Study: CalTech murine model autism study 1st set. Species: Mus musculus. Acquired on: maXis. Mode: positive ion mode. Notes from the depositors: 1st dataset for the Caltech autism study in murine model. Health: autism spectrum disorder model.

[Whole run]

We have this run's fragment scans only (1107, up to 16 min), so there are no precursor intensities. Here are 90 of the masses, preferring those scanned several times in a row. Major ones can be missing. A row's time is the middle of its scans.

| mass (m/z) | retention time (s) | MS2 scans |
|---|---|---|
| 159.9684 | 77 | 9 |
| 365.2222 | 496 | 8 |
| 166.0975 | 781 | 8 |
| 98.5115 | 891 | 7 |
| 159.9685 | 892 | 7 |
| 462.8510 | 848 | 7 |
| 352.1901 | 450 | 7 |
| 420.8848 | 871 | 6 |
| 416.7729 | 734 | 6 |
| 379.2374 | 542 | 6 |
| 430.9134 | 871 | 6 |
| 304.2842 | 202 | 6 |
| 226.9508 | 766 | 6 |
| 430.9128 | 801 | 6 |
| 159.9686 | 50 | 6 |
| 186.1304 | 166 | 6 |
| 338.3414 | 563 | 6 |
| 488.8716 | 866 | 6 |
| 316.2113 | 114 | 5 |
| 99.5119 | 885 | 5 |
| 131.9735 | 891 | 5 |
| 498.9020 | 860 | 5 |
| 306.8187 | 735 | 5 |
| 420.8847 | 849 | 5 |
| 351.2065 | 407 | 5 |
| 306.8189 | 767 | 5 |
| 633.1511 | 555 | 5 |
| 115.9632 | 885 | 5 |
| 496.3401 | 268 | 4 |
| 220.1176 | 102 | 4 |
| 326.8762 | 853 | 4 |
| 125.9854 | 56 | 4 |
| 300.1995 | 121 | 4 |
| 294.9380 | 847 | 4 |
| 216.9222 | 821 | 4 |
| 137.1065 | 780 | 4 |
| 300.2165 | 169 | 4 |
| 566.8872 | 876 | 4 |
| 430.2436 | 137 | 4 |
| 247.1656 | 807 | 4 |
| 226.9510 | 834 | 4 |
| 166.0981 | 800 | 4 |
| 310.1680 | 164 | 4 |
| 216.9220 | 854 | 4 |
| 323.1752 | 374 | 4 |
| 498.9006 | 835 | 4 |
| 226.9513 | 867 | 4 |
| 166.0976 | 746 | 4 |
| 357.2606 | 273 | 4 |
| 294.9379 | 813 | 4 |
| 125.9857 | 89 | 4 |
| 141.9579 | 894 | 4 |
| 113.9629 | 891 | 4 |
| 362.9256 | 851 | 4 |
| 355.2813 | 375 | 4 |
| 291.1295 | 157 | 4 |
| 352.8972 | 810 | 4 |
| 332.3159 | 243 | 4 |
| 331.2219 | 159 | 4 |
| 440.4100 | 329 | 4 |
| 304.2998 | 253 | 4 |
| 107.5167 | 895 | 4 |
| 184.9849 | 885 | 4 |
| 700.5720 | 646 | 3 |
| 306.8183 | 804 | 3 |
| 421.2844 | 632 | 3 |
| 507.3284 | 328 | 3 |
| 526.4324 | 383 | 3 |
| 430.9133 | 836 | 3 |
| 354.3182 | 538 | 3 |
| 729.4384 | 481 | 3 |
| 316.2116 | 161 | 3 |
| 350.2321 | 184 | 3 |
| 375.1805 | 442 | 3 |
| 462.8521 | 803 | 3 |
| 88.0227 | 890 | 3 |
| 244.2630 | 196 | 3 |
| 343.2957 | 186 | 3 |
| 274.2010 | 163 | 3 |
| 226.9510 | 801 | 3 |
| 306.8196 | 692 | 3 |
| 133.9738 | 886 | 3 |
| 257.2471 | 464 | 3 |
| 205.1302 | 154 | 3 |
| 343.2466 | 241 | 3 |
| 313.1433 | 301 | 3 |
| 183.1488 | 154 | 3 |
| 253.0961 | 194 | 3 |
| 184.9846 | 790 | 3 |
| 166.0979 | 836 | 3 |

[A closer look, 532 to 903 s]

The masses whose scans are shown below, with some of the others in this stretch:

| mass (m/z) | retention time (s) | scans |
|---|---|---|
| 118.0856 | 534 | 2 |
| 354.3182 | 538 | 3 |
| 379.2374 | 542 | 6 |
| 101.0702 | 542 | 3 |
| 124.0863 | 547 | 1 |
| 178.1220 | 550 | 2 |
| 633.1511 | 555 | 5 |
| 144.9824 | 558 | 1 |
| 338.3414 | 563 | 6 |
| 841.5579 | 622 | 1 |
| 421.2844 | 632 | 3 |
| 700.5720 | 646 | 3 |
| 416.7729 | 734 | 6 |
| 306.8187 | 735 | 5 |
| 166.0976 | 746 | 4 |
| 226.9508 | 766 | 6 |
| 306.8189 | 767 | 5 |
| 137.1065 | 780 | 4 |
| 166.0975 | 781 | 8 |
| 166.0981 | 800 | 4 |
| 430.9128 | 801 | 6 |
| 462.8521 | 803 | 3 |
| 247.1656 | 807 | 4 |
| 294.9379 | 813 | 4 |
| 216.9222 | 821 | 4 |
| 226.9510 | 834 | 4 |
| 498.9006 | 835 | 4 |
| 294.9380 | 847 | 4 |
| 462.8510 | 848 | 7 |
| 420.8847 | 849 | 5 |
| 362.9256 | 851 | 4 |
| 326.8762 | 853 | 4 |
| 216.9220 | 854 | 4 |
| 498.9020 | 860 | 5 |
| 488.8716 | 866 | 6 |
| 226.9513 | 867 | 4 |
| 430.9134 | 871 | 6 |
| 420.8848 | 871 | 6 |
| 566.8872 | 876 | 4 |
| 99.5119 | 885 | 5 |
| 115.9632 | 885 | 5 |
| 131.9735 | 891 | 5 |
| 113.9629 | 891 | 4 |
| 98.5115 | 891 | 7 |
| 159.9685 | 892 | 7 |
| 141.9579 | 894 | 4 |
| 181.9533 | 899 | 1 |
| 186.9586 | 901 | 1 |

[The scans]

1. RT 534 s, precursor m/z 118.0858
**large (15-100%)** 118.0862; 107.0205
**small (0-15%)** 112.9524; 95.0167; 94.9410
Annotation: The ion is C5H12NO2+.

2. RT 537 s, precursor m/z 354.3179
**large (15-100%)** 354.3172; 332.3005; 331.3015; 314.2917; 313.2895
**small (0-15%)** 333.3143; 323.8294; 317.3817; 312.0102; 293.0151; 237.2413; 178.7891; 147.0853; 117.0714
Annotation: Unknown.

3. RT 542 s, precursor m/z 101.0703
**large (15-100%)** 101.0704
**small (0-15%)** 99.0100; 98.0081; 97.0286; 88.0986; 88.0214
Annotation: Tentative composition C4H9N2O+.

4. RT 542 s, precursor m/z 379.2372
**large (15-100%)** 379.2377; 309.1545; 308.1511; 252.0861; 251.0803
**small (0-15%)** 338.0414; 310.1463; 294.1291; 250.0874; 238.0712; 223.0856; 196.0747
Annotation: Candidate ion formulas, none certain: C24H31N2O2+ 0.56. The first would be C24H30N2O2 as [M+H]+. Under C24H31N2O2+: fragment formulas: 251.0803 C15H11N2O2+, 223.0856 C14H11N2O+.

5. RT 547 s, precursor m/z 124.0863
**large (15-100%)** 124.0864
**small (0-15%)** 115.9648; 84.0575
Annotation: The ion is C6H10N3+. This scan alone may not settle the call.

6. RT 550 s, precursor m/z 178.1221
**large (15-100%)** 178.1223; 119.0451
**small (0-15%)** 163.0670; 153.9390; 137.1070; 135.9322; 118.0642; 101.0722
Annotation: The ion is C11H16NO+. This scan alone may not settle the call.

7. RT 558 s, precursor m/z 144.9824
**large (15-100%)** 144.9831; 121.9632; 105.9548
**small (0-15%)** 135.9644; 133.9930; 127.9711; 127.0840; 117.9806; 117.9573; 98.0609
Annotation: Tentative composition C5H2N2NaS+. Some main peaks are unassigned, so the spectrum may be mixed.

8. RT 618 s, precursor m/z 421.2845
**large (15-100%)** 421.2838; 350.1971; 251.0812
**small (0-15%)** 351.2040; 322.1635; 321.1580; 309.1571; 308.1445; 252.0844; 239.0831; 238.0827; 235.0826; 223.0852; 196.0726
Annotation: Ion C27H37N2O2+, likely [M+H]+ of C27H36N2O2; structure open. (p = 0.97). Likely class: Anthracenes.
Assigned peaks: 421.2838 C27H37N2O2+ precursor; 351.2040 C22H27N2O2+ (C5H10 lost); 350.1971 C22H26N2O2+•; 321.1580 C20H21N2O2+ (C7H16 lost); 309.1571 C19H21N2O2+ (C8H16 lost); 251.0812 C15H11N2O2+ (C12H26 lost); 223.0852 C14H11N2O+ (C13H26O lost)
Chance of each structure for C27H36N2O2 [M+H]+: 10% 1-(2-ethylhexylamino)-4-(pentylamino)anthracene-9,10-dione, CCCCCNc1ccc(NCC(CC)CCCC)c2c1C(=O)c1ccccc1C2=O; 9% CCCCCCCCNc1ccc(NCCCCC)c2c1C(=O)c1ccccc1C2=O (in silico); 9% CCCCC(CC)CNc1ccc(NCCC(C)C)c2c1C(=O)c1ccccc1C2=O; 72% something else

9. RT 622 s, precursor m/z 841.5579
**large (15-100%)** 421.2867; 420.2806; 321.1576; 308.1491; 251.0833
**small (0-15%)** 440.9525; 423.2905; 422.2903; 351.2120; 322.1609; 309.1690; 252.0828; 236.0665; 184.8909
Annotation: Tentative composition C54H73N4O4+. This ion alone may not settle the call. (p = 0.50).
Assigned peaks: 421.2867 C32H37+; 420.2806 C32H36+•; 351.2120 C27H27+; 321.1576 C20H21N2O2+; 309.1690 C18H21N4O+; 308.1491 C19H20N2O2+•; 251.0833 C20H11+; 236.0665 C10H10N3O4+

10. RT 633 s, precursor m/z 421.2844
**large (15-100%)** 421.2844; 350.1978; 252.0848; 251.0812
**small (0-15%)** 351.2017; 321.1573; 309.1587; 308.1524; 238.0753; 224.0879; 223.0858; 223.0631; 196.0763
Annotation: Ion C27H37N2O2+, likely [M+H]+ of C27H36N2O2; structure open. (p = 0.98). Likely class: Anthracenes.
Assigned peaks: 421.2844 C27H37N2O2+ precursor; 350.1978 C22H26N2O2+•; 321.1573 C20H21N2O2+ (C7H16 lost); 309.1587 C19H21N2O2+ (C8H16 lost); 251.0812 C15H11N2O2+ (C12H26 lost); 223.0858 C14H11N2O+ (C13H26O lost)
Chance of each structure for C27H36N2O2 [M+H]+: 10% 1-(2-ethylhexylamino)-4-(pentylamino)anthracene-9,10-dione, CCCCCNc1ccc(NCC(CC)CCCC)c2c1C(=O)c1ccccc1C2=O; 9% CCCCCCCCNc1ccc(NCCCCC)c2c1C(=O)c1ccccc1C2=O (in silico); 9% CCCCC(CC)CNc1ccc(NCCC(C)C)c2c1C(=O)c1ccccc1C2=O; 72% something else

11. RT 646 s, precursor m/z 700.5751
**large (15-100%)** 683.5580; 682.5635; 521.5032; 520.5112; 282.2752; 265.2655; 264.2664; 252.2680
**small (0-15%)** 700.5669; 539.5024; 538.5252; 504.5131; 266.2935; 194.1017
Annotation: Level 3: HexCer 18:1;O2/16:0 | C40H77NO8 | [M+H]+.
Assigned peaks: 700.5669 C40H78NO8+ precursor; 682.5635 C40H76NO7+ (H2O lost); 539.5024 C34H67O4+ (C6H11NO4 lost); 521.5032 C38H65+; 504.5131 C34H66NO+ (C6H12O7 lost); 264.2664 C18H34N+; 252.2680 C17H34N+; 194.1017 C7H16NO5+

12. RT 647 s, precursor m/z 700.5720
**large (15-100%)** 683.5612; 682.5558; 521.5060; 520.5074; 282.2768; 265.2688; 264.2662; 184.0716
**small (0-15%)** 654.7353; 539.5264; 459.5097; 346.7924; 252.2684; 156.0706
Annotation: The fragments point to hexosylceramide: HexCer 18:1;O2/16:0, C40H77NO8, [M+H]+.
Assigned peaks: 682.5558 C40H76NO7+ (H2O lost); 521.5060 C38H65+; 520.5074 C34H66NO2+ (C6H12O6 lost); 282.2768 C18H36NO+; 264.2662 C18H34N+; 252.2684 C17H34N+

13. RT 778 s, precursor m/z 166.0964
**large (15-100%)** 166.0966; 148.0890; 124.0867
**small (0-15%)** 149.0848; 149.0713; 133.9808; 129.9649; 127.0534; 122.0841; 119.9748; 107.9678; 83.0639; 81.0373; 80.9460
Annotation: Tentative composition C8H12N3O+. This scan alone may not settle the call.

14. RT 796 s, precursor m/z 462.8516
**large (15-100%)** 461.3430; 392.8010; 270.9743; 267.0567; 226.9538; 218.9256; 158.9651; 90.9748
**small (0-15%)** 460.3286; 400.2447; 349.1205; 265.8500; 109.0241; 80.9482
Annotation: Likely inorganic or metal-containing ion. This scan alone may not settle the call. (p = 0.78)

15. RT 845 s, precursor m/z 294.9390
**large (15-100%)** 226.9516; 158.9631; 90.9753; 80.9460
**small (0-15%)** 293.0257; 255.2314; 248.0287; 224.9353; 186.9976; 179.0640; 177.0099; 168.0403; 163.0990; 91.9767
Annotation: Likely salt cluster ion. (p = 0.97)

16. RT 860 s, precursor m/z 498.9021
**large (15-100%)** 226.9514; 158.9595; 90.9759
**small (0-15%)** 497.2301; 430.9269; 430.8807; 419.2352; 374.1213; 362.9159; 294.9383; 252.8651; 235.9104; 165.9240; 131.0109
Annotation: Likely salt cluster ion. This scan alone may not settle the call. (p = 0.77)

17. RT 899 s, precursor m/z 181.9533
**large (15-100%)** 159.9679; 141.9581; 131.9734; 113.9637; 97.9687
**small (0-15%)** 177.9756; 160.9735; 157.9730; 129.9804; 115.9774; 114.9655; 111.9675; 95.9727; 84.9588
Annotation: Likely inorganic or metal-containing ion. (p = 0.80)

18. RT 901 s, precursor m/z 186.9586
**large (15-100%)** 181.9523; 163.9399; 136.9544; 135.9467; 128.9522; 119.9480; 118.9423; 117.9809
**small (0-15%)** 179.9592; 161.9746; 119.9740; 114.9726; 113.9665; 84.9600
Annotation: Likely inorganic or metal-containing ion. This scan alone may not settle the call. (p = 0.72)

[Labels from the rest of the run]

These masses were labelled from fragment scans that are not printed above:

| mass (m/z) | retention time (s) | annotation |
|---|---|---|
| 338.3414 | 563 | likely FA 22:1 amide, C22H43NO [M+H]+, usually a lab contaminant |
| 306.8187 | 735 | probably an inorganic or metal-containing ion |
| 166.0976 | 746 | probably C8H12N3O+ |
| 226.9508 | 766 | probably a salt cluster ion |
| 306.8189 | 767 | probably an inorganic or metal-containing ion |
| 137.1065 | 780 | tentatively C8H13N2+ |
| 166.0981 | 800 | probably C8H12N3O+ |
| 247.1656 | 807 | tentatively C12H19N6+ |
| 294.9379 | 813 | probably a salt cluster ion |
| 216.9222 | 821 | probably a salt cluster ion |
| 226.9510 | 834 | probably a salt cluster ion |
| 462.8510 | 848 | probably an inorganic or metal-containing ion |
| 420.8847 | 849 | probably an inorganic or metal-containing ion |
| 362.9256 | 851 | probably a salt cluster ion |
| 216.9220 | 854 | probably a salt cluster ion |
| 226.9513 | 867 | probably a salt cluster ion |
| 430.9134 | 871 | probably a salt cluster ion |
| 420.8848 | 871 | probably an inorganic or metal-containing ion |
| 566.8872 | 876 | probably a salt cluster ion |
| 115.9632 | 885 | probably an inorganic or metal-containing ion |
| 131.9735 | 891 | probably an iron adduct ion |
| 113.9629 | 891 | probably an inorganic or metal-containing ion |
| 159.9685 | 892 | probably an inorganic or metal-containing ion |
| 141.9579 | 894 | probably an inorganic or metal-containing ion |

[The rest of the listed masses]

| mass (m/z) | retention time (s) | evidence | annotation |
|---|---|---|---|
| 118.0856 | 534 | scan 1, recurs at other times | probably C5H12NO2+ (perhaps background, or a peak's tail) |
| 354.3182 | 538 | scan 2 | unassigned |
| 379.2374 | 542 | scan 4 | unassigned |
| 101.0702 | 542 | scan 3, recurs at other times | tentatively C4H9N2O+ (perhaps background, or a peak's tail) |
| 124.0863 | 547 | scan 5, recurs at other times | probably C6H10N3+ (perhaps background, or a peak's tail) |
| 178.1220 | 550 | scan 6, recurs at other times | probably C11H16NO+ (perhaps background, or a peak's tail) |
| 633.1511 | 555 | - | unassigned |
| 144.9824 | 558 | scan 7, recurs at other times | tentatively C5H2N2NaS+ (the spectrum may be mixed) (perhaps background, or a peak's tail) |
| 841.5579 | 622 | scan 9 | tentatively C54H73N4O4+ |
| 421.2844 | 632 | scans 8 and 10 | probably C27H36N2O2 [M+H]+ |
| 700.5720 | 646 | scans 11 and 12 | HexCer 18:1;O2/16:0, C40H77NO8 [M+H]+ |
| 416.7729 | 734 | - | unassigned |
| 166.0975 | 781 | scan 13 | tentatively C8H12N3O+ |
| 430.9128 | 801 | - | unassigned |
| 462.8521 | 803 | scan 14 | probably an inorganic or metal-containing ion |
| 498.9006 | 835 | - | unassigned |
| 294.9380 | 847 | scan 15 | probably a salt cluster ion |
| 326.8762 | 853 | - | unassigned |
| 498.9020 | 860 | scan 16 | probably a salt cluster ion |
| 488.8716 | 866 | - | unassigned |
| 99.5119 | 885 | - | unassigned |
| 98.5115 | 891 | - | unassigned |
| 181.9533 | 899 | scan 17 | probably an inorganic or metal-containing ion |
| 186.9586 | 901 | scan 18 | probably an inorganic or metal-containing ion |